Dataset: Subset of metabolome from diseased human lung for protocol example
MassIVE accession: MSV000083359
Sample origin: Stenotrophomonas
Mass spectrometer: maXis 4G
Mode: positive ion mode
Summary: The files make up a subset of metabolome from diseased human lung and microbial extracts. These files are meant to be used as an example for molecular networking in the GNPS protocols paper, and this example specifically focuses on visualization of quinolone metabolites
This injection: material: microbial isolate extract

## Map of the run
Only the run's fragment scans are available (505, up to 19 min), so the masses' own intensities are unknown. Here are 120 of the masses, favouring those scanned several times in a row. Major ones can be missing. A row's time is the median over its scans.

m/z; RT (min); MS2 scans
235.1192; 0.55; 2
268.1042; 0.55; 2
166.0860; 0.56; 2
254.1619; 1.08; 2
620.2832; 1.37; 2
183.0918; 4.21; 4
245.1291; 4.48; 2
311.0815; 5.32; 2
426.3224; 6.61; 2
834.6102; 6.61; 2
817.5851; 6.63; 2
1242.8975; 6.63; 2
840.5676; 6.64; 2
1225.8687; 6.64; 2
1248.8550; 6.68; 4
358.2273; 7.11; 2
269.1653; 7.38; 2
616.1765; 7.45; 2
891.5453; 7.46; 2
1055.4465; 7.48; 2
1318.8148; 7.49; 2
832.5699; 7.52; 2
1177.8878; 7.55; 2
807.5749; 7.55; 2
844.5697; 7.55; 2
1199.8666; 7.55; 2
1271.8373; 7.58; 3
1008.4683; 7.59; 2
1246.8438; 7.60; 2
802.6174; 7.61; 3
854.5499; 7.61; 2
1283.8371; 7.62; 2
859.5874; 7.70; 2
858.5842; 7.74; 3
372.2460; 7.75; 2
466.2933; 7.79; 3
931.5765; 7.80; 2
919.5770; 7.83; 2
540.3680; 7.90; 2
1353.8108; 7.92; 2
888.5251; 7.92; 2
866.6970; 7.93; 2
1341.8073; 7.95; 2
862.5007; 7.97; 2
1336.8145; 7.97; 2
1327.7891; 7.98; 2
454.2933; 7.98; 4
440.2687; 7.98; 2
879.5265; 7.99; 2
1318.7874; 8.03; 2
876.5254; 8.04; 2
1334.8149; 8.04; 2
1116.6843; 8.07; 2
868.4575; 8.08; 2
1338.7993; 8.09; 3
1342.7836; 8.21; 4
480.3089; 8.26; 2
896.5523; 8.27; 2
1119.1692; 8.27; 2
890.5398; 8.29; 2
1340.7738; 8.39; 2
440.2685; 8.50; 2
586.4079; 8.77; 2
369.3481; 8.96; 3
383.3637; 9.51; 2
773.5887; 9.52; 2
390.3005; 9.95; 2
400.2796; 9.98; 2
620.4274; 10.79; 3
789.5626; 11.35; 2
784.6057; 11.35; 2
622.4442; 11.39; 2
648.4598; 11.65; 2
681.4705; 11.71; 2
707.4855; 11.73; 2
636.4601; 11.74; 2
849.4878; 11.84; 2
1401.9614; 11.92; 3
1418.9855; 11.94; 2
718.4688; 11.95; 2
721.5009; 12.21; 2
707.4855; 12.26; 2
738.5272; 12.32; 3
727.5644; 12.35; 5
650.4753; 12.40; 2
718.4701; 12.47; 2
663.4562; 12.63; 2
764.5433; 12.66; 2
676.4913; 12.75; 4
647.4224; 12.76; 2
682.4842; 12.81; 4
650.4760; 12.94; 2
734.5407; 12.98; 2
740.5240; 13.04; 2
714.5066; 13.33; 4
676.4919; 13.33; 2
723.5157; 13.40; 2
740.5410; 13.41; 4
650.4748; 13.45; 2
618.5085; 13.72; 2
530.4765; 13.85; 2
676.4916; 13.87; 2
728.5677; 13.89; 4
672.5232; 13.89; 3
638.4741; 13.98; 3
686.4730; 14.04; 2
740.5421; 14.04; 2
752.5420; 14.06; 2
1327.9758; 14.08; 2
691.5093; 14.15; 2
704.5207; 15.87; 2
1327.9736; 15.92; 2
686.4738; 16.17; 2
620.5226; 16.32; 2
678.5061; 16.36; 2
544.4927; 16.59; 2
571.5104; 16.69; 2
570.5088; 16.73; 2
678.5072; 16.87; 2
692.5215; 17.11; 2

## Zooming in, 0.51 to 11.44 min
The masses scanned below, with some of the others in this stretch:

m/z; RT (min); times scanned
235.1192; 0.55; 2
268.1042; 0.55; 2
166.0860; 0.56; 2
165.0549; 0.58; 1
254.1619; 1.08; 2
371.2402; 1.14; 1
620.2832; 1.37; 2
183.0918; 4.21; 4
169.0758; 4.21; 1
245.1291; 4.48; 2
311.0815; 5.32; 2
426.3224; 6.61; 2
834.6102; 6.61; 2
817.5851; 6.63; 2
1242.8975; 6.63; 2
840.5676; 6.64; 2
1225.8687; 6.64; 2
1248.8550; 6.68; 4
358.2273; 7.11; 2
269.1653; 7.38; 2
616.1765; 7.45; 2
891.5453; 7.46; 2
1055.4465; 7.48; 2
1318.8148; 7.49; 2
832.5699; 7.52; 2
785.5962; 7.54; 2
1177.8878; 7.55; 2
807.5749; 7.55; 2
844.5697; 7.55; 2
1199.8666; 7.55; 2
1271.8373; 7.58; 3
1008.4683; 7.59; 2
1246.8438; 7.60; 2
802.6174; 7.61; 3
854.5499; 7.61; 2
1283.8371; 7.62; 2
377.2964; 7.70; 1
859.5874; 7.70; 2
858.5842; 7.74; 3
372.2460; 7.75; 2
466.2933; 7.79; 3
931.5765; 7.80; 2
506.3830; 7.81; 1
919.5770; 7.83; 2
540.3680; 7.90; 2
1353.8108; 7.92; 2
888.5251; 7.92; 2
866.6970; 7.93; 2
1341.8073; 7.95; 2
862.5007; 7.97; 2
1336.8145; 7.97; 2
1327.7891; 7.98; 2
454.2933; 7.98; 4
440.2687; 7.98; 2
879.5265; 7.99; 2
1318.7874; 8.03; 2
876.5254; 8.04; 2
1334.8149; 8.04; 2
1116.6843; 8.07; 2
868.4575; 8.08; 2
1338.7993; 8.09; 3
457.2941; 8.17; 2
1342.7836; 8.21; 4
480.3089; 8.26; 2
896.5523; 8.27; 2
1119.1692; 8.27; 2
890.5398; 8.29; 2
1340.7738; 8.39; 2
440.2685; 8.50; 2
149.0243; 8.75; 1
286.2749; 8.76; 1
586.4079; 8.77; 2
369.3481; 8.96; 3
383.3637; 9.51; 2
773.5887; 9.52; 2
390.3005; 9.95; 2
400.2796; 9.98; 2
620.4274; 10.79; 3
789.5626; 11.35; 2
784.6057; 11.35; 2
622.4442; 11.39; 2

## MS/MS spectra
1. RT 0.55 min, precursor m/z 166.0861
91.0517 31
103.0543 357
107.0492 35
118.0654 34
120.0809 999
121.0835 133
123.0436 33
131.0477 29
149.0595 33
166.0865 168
[M+H]+ of C9H11NO2; best candidate, uncertain: Phenylalanine, NC(Cc1ccccc1)C(=O)O. Estimated probability 0.62.
Peak assignments: 103.0543 C8H7+ (loss of CH5NO2); 120.0809 C8H10N+ (loss of CH2O2); 166.0865 C9H12NO2+ precursor
Ranked candidates for C9H11NO2 [M+H]+: Phenylalanine, NC(Cc1ccccc1)C(=O)O: 0.62; other: 0.38

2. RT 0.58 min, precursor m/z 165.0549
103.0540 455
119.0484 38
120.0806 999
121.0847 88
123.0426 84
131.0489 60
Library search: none. No confident formula. Low-mass fragments fit 103.0540 C8H7+.

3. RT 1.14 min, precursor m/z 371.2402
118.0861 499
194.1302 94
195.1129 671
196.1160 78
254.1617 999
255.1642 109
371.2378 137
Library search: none. No confident formula. Low-mass fragments fit 118.0861 C5H12NO2+.

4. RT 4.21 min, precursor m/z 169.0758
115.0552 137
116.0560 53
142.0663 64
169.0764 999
Best ion formula, uncertain: C11H9N2+. This spectrum alone may not be enough to confirm it. Estimated probability 0.78.
Peak assignments: 115.0552 C9H7+ (loss of C2H2N2); 169.0764 C11H9N2+ precursor
Ranked candidates for C11H8N2 [M+H]+: Norharman, c1ccc2c(c1)[nH]c1cnccc12: 0.19; other: 0.81

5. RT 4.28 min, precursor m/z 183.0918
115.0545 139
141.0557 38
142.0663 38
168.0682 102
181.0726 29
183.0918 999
[M+H]+ of C12H10N2; best candidate, uncertain: Harman, Cc1nccc2c1[nH]c1ccccc12. Estimated probability 0.57.
Peak assignments: 115.0545 C9H7+ (loss of C3H4N2); 168.0682 C11H8N2+•; 183.0918 C12H11N2+ precursor
Ranked candidates for C12H10N2 [M+H]+: Harman, Cc1nccc2c1[nH]c1ccccc12: 0.57; other: 0.43

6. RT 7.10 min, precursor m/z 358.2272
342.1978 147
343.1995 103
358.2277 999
Composition C24H28N3+; not identified further. Estimated probability 0.91.
Peak assignments: 342.1978 C23H24N3+ (loss of CH4); 358.2277 C24H28N3+ precursor
Ranked candidates for C24H28N3 [M]+: CNc1ccc(C(=C2C=CC(=[N+](C)C)C=C2)c2ccc(N(C)C)cc2)cc1: 0.18; other: 0.82

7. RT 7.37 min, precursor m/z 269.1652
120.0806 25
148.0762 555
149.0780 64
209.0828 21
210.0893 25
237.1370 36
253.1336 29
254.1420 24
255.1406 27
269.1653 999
Putatively Michler`s ketone (C17H20N2O, [M+H]+): CN(C)c1ccc(C(=O)c2ccc(N(C)C)cc2)cc1.
Peak assignments: 120.0806 C8H10N+ (piece *c1ccc(N(C)C)cc1); 148.0762 C9H10NO+ (piece *C(=O)c1ccc(N(C)C)cc1); 253.1336 C16H17N2O+ (loss of CH4); 269.1653 C17H21N2O+ precursor

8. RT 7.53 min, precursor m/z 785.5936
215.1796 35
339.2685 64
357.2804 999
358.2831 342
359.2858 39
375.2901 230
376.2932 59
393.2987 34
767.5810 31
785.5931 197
Composition C48H81O8+; not identified further. Estimated probability 1.00.
Peak assignments: 339.2685 C24H35O+; 357.2804 C24H37O2+; 375.2901 C24H39O3+; 785.5931 C48H81O8+ precursor

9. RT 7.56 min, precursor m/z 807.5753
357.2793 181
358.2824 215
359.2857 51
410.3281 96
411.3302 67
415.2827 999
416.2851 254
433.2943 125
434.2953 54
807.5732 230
Composition C48H80NaO8+; not identified further. A better scan would help confirm this. Estimated probability 0.95.
Peak assignments: 357.2793 C24H37O2+; 807.5732 C48H80NaO8+ precursor

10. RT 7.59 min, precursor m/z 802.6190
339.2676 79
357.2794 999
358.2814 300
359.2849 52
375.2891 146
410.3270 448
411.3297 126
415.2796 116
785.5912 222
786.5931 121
Composition C48H84NO8+; not identified further. This ion alone may not settle the call. Estimated probability 0.93.
Peak assignments: 339.2676 C24H35O+; 357.2794 C24H37O2+; 375.2891 C24H39O3+; 410.3270 C24H44NO4+; 785.5912 C48H81O8+ (loss of NH3)

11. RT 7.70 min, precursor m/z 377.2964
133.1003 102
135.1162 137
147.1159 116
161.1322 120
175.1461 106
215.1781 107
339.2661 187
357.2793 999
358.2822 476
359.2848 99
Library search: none. No confident formula. Low-mass fragments fit 161.1322 C12H17+, 135.1162 C10H15+.

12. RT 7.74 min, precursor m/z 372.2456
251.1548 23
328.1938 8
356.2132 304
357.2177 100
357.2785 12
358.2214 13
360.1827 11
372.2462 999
Gentian violet cation, C25H30N3, [M]+, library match (level 2). SMILES CN(C)c1ccc(C(=C2C=CC(=[N+](C)C)C=C2)c2ccc(N(C)C)cc2)cc1.
Peak assignments: 251.1548 C17H19N2+ (loss of C8H11N); 356.2132 C24H26N3+ (loss of CH4); 372.2462 C25H30N3+ precursor

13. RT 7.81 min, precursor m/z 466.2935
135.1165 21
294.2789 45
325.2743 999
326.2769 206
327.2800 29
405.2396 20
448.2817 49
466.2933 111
Level 3: LPE 17:1 | C22H44NO7P | [M+H]+.
Peak assignments: 294.2789 C19H36NO+ (loss of C3H9O6P); 325.2743 C20H37O3+ (loss of C2H8NO4P); 448.2817 C22H43NO6P+ (loss of H2O); 466.2933 C22H45NO7P+ precursor

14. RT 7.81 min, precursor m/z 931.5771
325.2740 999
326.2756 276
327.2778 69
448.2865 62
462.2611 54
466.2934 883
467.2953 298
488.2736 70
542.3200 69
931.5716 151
Comes out with scan 13, and the two masses fit one molecule, C22H44NO7P, as [M+H]+ there and [2M+H]+ here. The ion is then C44H89N2O14P2+.
Peak assignments: 325.2740 C20H37O3+; 448.2865 C29H38NO3+; 462.2611 C22H41NO7P+; 931.5716 C44H89N2O14P2+ precursor

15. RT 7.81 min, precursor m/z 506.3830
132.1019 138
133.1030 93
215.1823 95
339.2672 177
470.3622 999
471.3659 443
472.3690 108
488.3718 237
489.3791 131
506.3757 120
C30H52NO5+; most likely C30H51NO5 as [M+H]+. No structure assigned. Estimated probability 0.98.
Peak assignments: 132.1019 C6H14NO2+; 470.3622 C30H48NO3+ (loss of 2 H2O); 488.3718 C30H50NO4+ (loss of H2O); 489.3791 C30H51NO4+•
Ranked candidates for C30H51NO5 [M+H]+: leucinodeoxycholic acid, CC(C)CC(NC(=O)CCC(C)C1CCC2C3CCC4CC(O)CCC4(C)C3CC(O)C12C)C(=O)O: 0.43; Ile-DCA, CCC(C)C(NC(=O)CCC(C)C1CCC2C3CCC4CC(O)CCC4(C)C3CC(O)C12C)C(=O)O: 0.07; other: 0.50

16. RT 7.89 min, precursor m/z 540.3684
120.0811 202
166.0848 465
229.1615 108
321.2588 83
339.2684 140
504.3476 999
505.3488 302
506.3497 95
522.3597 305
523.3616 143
Phe-DCA, CC(CCC(=O)NC(Cc1ccccc1)C(=O)O)C1CCC2C3CCC4CC(O)CCC4(C)C3CC(O)C12C or a close isomer (C33H49NO5, [M+H]+). Estimated probability 0.92. Class: Steroids and steroid derivatives.
Peak assignments: 120.0811 C8H10N+; 321.2588 C24H33+; 339.2684 C24H35O+; 504.3476 C33H46NO3+ (loss of 2 H2O); 522.3597 C33H48NO4+ (loss of H2O)

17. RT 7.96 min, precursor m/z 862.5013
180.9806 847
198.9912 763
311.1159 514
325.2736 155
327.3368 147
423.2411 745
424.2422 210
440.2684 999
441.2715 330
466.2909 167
[2M+NH4]+ of C20H38O7S; best candidate, uncertain: Docusate, CCCCC(CC)COC(=O)CC(C(=O)OCC(CC)CCCC)S(=O)(=O)O. This ion alone may not settle the call. Estimated probability 0.59.
Peak assignments: 180.9806 C4H5O6S+; 198.9912 C4H7O7S+; 311.1159 C12H23O7S+; 325.2736 C20H37O3+; 440.2684 C20H42NO7S+

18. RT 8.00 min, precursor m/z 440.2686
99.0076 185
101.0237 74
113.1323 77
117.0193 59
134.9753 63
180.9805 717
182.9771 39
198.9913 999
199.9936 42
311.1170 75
Comes out with scan 17, and the two masses fit one molecule, C20H38O7S, as [2M+NH4]+ there and [M+NH4]+ here. [M+NH4]+ of C20H38O7S; probably Docusate, CCCCC(CC)COC(=O)CC(C(=O)OCC(CC)CCCC)S(=O)(=O)O or a near isomer. Estimated probability 0.88.
Peak assignments: 99.0076 C4H3O3+; 101.0237 C4H5O3+; 113.1323 C8H17+; 117.0193 C4H5O4+; 134.9753 C3H3O4S+; 180.9805 C4H5O6S+; 198.9913 C4H7O7S+; 311.1170 C12H23O7S+ (loss of C8H19N)
Ranked candidates for C20H38O7S [M+NH4]+: Docusate, CCCCC(CC)COC(=O)CC(C(=O)OCC(CC)CCCC)S(=O)(=O)O: 0.32; 1,4-di(octan-3-yloxy)-1,4-dioxobutane-2-sulfonic acid, CCCCCC(CC)OC(=O)CC(C(=O)OC(CC)CCCCC)S(=O)(=O)O: 0.04; 1,4-dioctoxy-1,4-dioxobutane-2-sulfonic acid, CCCCCCCCOC(=O)CC(C(=O)OCCCCCCCC)S(=O)(=O)O: 0.03; other: 0.61

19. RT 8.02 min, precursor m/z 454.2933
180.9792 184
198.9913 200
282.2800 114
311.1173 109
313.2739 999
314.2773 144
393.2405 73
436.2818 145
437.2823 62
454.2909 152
LPE 16:0, C21H44NO7P, [M+H]+; lysophosphatidylethanolamine by its class-specific fragments.
Peak assignments: 282.2800 C18H36NO+ (loss of C3H9O6P); 313.2739 C19H37O3+ (loss of C2H8NO4P); 393.2405 C19H38O6P+ (loss of C2H7NO); 436.2818 C21H43NO6P+ (loss of H2O); 454.2909 C21H45NO7P+ precursor

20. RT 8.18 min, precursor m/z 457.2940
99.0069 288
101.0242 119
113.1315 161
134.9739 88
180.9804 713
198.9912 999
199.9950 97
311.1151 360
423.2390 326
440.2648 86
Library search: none. Candidate ion formulas, none certain: C23H42ClN4O3+, score 0.11. Low-mass fragments fit 101.0242 C4H5O3+, 99.0069 C4H3O3+.

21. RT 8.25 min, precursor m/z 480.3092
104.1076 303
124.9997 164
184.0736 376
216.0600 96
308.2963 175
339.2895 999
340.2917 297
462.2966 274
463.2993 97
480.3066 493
Composition C23H47NO7P+; not identified further. Estimated probability 1.00.
Peak assignments: 104.1076 C5H14NO+; 124.9997 C2H6O4P+; 184.0736 C5H15NO4P+; 308.2963 C20H38NO+ (loss of C3H9O6P); 339.2895 C21H39O3+ (loss of C2H8NO4P); 462.2966 C23H45NO6P+ (loss of H2O); 480.3066 C23H47NO7P+ precursor

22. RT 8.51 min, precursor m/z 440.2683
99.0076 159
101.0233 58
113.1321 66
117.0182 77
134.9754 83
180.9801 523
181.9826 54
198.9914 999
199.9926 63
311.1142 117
[M+NH4]+ of C20H38O7S; probably Docusate, CCCCC(CC)COC(=O)CC(C(=O)OCC(CC)CCCC)S(=O)(=O)O or a near isomer. Estimated probability 0.87. Class: Fatty Acyls.
Peak assignments: 99.0076 C4H3O3+; 101.0233 C4H5O3+; 113.1321 C8H17+; 117.0182 C4H5O4+; 134.9754 C3H3O4S+; 180.9801 C4H5O6S+; 198.9914 C4H7O7S+
Ranked candidates for C20H38O7S [M+NH4]+: Docusate, CCCCC(CC)COC(=O)CC(C(=O)OCC(CC)CCCC)S(=O)(=O)O: 0.32; 1,4-di(octan-3-yloxy)-1,4-dioxobutane-2-sulfonic acid, CCCCCC(CC)OC(=O)CC(C(=O)OC(CC)CCCCC)S(=O)(=O)O: 0.04; 1,4-dioctoxy-1,4-dioxobutane-2-sulfonic acid, CCCCCCCCOC(=O)CC(C(=O)OCCCCCCCC)S(=O)(=O)O: 0.03; other: 0.61

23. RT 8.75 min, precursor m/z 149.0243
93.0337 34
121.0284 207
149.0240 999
Composition C8H5O3+; not identified further. Estimated probability 1.00.
Peak assignments: 93.0337 C6H5O+ (loss of C2O2); 121.0284 C7H5O2+ (loss of CO); 149.0240 C8H5O3+ precursor

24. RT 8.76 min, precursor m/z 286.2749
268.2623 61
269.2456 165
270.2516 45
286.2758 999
C17H36NO2+; most likely C17H35NO2 as [M+H]+. No structure assigned.

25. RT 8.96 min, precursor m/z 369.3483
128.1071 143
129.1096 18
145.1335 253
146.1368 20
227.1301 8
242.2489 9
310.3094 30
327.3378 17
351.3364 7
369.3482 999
Composition C22H45N2O2+; not identified further. Estimated probability 1.00.
Peak assignments: 128.1071 C7H14NO+; 145.1335 C7H17N2O+; 310.3094 C20H40NO+ (loss of C2H5NO); 327.3378 C20H43N2O+ (loss of C2H2O); 369.3482 C22H45N2O2+ precursor

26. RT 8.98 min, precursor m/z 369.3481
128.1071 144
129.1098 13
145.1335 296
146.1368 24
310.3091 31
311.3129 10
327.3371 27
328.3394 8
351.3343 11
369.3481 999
Composition C22H45N2O2+; not identified further. Estimated probability 1.00. Class: Carboximidic acids and derivatives.
Peak assignments: 128.1071 C7H14NO+; 145.1335 C7H17N2O+; 310.3091 C20H40NO+ (loss of C2H5NO); 327.3371 C20H43N2O+ (loss of C2H2O); 369.3481 C22H45N2O2+ precursor

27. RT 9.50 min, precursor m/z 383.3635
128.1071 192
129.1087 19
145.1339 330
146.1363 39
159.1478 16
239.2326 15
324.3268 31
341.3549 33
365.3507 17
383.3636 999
C23H47N2O2+; most likely C23H46N2O2 as [M+H]+. No structure assigned. Estimated probability 0.95.
Peak assignments: 128.1071 C7H14NO+; 145.1339 C7H17N2O+; 324.3268 C21H42NO+ (loss of C2H5NO); 383.3636 C23H47N2O2+ precursor
Ranked candidates for C23H46N2O2 [M+H]+: CCCCCCCCCCCCCCCC(=O)NCCCCCNC(C)=O (in silico): 0.19; other: 0.81

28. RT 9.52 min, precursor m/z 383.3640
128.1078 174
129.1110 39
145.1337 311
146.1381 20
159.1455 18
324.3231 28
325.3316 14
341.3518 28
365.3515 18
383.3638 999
C23H47N2O2+; most likely C23H46N2O2 as [M+H]+. No structure assigned. Estimated probability 0.95.
Peak assignments: 128.1078 C7H14NO+; 145.1337 C7H17N2O+; 341.3518 C21H45N2O+ (loss of C2H2O); 365.3515 C23H45N2O+ (loss of H2O); 383.3638 C23H47N2O2+ precursor
Ranked candidates for C23H46N2O2 [M+H]+: CCCCCCCCCCCCCCCC(=O)NCCCCCNC(C)=O (in silico): 0.19; other: 0.81

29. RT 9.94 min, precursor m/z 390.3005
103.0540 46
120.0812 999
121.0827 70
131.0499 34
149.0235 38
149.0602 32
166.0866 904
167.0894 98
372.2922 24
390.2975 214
[M+H]+ of Phe-C15:0 (C24H39NO3); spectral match. CCCCCCCCCCCCCCC(=O)NC(Cc1ccccc1)C(=O)O Chain isomers are possible.
Peak assignments: 103.0540 C8H7+; 120.0812 C8H10N+; 131.0499 C9H7O+; 149.0602 C9H9O2+; 166.0866 C9H12NO2+; 390.2975 C24H40NO3+ precursor

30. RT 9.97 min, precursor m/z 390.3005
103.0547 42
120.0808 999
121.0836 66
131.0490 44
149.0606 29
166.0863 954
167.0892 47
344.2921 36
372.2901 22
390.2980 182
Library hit: Phe-C15:0; C24H39NO3; [M+H]+; CCCCCCCCCCCCCCC(=O)NC(Cc1ccccc1)C(=O)O. Branching and double-bond position are not determined by this spectrum.
Peak assignments: 103.0547 C8H7+; 120.0808 C8H10N+; 131.0490 C9H7O+; 149.0606 C9H9O2+; 166.0863 C9H12NO2+; 390.2980 C24H40NO3+ precursor

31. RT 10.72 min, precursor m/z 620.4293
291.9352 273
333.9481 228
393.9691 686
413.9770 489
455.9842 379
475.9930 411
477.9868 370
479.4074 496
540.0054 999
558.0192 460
phosphatidylethanolamine; PE 27:1; C32H62NO8P; [M+H]+.
Peak assignments: 479.4074 C30H55O4+ (loss of C2H8NO4P)

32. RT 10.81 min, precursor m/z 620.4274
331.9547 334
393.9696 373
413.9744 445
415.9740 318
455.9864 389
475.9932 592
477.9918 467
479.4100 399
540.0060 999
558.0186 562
Lipid: PE 27:1 (C32H62NO8P, [M+H]+). Sum composition; the individual chains are not resolved.
Peak assignments: 479.4100 C30H55O4+ (loss of C2H8NO4P)

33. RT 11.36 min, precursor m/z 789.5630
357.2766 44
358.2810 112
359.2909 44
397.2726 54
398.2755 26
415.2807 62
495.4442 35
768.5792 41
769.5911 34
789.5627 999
Best ion formula, uncertain: C48H78NaO7+. This ion alone may not settle the call.

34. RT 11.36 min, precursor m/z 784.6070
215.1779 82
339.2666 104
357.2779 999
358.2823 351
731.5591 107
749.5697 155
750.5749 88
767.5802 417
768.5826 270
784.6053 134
[M+NH4]+ of C48H78O7; probably CC(CCC(=O)O)C1CCC2C3C(O)CC4CC(OC(=O)CCC(C)C5CCC6C7CCC8CC(O)CCC8(C)C7CC(O)C56C)CCC4(C)C3CCC12C or a near isomer. Estimated probability 0.86.
Peak assignments: 357.2779 C24H37O2+; 731.5591 C48H75O5+ (loss of 2 H2O + NH3); 749.5697 C48H77O6+ (loss of H2O + NH3); 767.5802 C48H79O7+ (loss of NH3); 784.6053 C48H82NO7+ precursor
Ranked candidates for C48H78O7 [M+NH4]+: CC(CCC(=O)O)C1CCC2C3C(O)CC4CC(OC(=O)CCC(C)C5CCC6C7CCC8CC(O)CCC8(C)C7CC(O)C56C)CCC4(C)C3CCC12C: 0.19; CC(CCC(=O)OC1CCC2(C)C(C1)CC(O)C1C2CCC2(C)C(C(C)CCC(=O)O)CCC12)C1CCC2C3C(O)CC4CC(O)CCC4(C)C3CCC12C: 0.12; CC(CCC(=O)OC1CC2CC(O)CCC2(C)C2CCC3(C)C(C(C)CCC(=O)O)CCC3C12)C1CCC2C3C(O)CC4CC(O)CCC4(C)C3CCC12C: 0.04; CC(CCC(=O)OC(=O)CCC(C)C1CCC2C3C(O)CC4CC(O)CCC4(C)C3CCC12C)C1CCC2C3C(O)CC4CC(O)CCC4(C)C3CCC12C: 0.04; CC(CCC(=O)OC1CCC2(C)C(CCC3C2CC(O)C2(C)C(C(C)CCC(=O)O)CCC32)C1)C1CCC2C3CCC4CC(O)CCC4(C)C3CC(O)C12C: 0.03; other: 0.58

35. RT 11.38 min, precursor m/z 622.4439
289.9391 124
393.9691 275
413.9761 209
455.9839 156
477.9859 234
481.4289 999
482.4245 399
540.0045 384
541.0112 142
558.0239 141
phosphatidylethanolamine; PE 27:0; C32H64NO8P; [M+H]+.

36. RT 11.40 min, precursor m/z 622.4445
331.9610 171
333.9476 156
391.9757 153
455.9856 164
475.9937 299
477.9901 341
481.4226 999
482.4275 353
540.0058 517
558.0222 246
Level 3: PE 27:0 | C32H64NO8P | [M+H]+.

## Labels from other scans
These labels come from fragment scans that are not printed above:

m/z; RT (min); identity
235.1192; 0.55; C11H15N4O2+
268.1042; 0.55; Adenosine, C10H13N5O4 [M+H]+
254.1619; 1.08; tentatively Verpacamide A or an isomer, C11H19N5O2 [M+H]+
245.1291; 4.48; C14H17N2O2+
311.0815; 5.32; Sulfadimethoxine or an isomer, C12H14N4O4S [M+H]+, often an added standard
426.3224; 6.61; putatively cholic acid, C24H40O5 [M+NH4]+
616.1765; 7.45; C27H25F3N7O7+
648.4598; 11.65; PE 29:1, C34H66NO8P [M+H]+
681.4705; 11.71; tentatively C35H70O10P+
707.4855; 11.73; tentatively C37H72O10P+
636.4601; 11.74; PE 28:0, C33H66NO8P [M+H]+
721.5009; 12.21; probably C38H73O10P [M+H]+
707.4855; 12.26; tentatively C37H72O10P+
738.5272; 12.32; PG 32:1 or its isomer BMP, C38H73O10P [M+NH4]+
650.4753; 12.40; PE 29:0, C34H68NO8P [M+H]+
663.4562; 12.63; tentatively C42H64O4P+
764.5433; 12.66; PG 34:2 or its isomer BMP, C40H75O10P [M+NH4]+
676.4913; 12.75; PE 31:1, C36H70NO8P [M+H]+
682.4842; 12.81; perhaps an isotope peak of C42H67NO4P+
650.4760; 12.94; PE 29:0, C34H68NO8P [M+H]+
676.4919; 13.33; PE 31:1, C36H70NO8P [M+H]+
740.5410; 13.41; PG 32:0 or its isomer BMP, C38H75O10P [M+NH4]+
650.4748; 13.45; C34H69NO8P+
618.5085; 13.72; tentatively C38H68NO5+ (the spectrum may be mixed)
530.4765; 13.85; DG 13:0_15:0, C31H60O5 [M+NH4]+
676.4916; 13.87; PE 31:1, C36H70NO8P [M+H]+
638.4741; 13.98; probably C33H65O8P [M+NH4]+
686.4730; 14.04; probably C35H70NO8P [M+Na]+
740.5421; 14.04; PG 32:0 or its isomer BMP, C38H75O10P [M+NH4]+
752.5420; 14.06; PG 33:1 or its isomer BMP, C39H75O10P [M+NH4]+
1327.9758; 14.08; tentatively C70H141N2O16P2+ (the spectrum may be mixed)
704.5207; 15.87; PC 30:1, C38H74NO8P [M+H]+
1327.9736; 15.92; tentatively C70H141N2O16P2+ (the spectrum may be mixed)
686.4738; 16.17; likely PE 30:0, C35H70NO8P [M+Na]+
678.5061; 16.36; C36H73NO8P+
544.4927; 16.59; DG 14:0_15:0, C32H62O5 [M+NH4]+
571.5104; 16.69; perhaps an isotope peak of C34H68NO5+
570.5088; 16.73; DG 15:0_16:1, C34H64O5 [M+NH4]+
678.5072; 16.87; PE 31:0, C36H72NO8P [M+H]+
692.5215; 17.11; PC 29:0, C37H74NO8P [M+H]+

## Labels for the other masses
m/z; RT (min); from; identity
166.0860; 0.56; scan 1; tentatively Phenylalanine, C9H11NO2 [M+H]+
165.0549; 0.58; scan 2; unassigned
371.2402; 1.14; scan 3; unassigned
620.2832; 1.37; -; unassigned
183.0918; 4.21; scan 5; tentatively Harman, C12H10N2 [M+H]+
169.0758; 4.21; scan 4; tentatively C11H9N2+
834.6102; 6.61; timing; probably [2M+NH4]+ of the molecule that gives 426.3224 (putatively cholic acid)
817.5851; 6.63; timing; probably [2M+H]+ of the molecule that gives 426.3224 (putatively cholic acid)
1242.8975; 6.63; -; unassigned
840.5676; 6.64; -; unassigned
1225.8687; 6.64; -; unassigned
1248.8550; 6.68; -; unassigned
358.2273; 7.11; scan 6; C24H28N3+
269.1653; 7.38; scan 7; putatively Michler`s ketone, C17H20N2O [M+H]+, usually a lab contaminant
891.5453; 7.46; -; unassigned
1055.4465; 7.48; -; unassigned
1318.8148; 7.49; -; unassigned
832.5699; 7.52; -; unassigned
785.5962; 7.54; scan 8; C48H81O8+
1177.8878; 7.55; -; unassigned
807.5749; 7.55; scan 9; probably C48H80NaO8+
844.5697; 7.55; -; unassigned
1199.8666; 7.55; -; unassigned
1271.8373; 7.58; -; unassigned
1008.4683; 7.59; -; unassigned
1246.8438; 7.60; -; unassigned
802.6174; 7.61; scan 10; probably C48H84NO8+
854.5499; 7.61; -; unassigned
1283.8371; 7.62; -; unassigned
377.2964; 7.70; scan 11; unassigned
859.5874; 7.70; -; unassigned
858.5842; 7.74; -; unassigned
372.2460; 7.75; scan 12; putatively Gentian violet cation, C25H30N3 [M]+, usually a lab contaminant
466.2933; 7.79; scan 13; LPE 17:1, C22H44NO7P [M+H]+
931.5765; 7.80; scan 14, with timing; probably [2M+H]+ of the molecule that gives 466.2933 (LPE 17:1)
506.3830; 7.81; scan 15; probably C30H51NO5 [M+H]+
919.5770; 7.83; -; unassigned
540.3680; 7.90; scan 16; Phe-DCA or an isomer, C33H49NO5 [M+H]+
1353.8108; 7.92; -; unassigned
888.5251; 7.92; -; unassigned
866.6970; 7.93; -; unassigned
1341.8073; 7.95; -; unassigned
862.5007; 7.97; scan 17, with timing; probably [2M+NH4]+ of the molecule that gives 440.2687 (likely Docusate or an isomer), usually a lab contaminant
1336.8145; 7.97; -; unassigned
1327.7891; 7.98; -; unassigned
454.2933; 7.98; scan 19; LPE 16:0, C21H44NO7P [M+H]+
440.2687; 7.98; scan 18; likely Docusate or an isomer, C20H38O7S [M+NH4]+, usually a lab contaminant
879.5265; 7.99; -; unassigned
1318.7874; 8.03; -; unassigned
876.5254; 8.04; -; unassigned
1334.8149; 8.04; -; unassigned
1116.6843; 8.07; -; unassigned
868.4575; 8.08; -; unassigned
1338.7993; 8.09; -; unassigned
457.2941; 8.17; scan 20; unassigned
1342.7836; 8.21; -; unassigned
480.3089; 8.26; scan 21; C23H47NO7P+
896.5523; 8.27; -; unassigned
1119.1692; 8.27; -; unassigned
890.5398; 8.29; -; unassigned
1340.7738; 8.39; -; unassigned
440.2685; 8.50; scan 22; likely Docusate or an isomer, C20H38O7S [M+NH4]+, usually a lab contaminant
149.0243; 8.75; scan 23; C8H5O3+
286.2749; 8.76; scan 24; probably C17H35NO2 [M+H]+
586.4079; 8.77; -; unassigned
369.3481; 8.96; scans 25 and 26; C22H45N2O2+
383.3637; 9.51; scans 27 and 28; probably C23H46N2O2 [M+H]+
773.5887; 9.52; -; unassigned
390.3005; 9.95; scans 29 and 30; putatively Phe-C15:0 or an isomer, C24H39NO3 [M+H]+
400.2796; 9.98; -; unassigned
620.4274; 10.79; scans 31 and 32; PE 27:1, C32H62NO8P [M+H]+
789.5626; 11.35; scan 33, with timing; probably [M+Na]+ of the molecule that gives 784.6057 (C48H78O7)
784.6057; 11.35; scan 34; likely CC(CCC(=O)O)C1CCC2C3C(O)CC4CC(OC(=O)CCC(C)C5CCC6C7CCC8CC(O)CCC8(C)C7CC(O)C56C)CCC4(C)C3CCC12C or an isomer, C48H78O7 [M+NH4]+
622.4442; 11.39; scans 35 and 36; PE 27:0, C32H64NO8P [M+H]+
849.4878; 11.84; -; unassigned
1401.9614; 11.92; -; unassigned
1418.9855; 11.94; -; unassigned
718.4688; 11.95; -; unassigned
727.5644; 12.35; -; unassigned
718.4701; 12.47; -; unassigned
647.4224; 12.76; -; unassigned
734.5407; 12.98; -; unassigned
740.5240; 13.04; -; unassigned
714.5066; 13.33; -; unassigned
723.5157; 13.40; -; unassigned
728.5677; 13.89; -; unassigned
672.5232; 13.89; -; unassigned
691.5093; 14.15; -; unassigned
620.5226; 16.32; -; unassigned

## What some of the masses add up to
- At 6.61 min, 3 masses probably come from one molecule, putatively cholic acid (C24H40O5): 426.3224 [M+NH4]+, 817.5851 [2M+H]+ and 834.6102 [2M+NH4]+.
- At 7.79 min, 2 masses probably come from one molecule, LPE 17:1 (C22H44NO7P): 466.2933 [M+H]+ and 931.5765 [2M+H]+.
- At 7.98 min, 2 masses probably come from one molecule, likely Docusate or an isomer (C20H38O7S), usually a lab contaminant: 440.2687 [M+NH4]+ and 862.5007 [2M+NH4]+.
- At 11.35 min, 2 masses probably come from one molecule, likely CC(CCC(=O)O)C1CCC2C3C(O)CC4CC(OC(=O)CCC(C)C5CCC6C7CCC8CC(O)CCC8(C)C7CC(O)C56C)CCC4(C)C3CCC12C or an isomer (C48H78O7): 784.6057 [M+NH4]+ and 789.5626 [M+Na]+.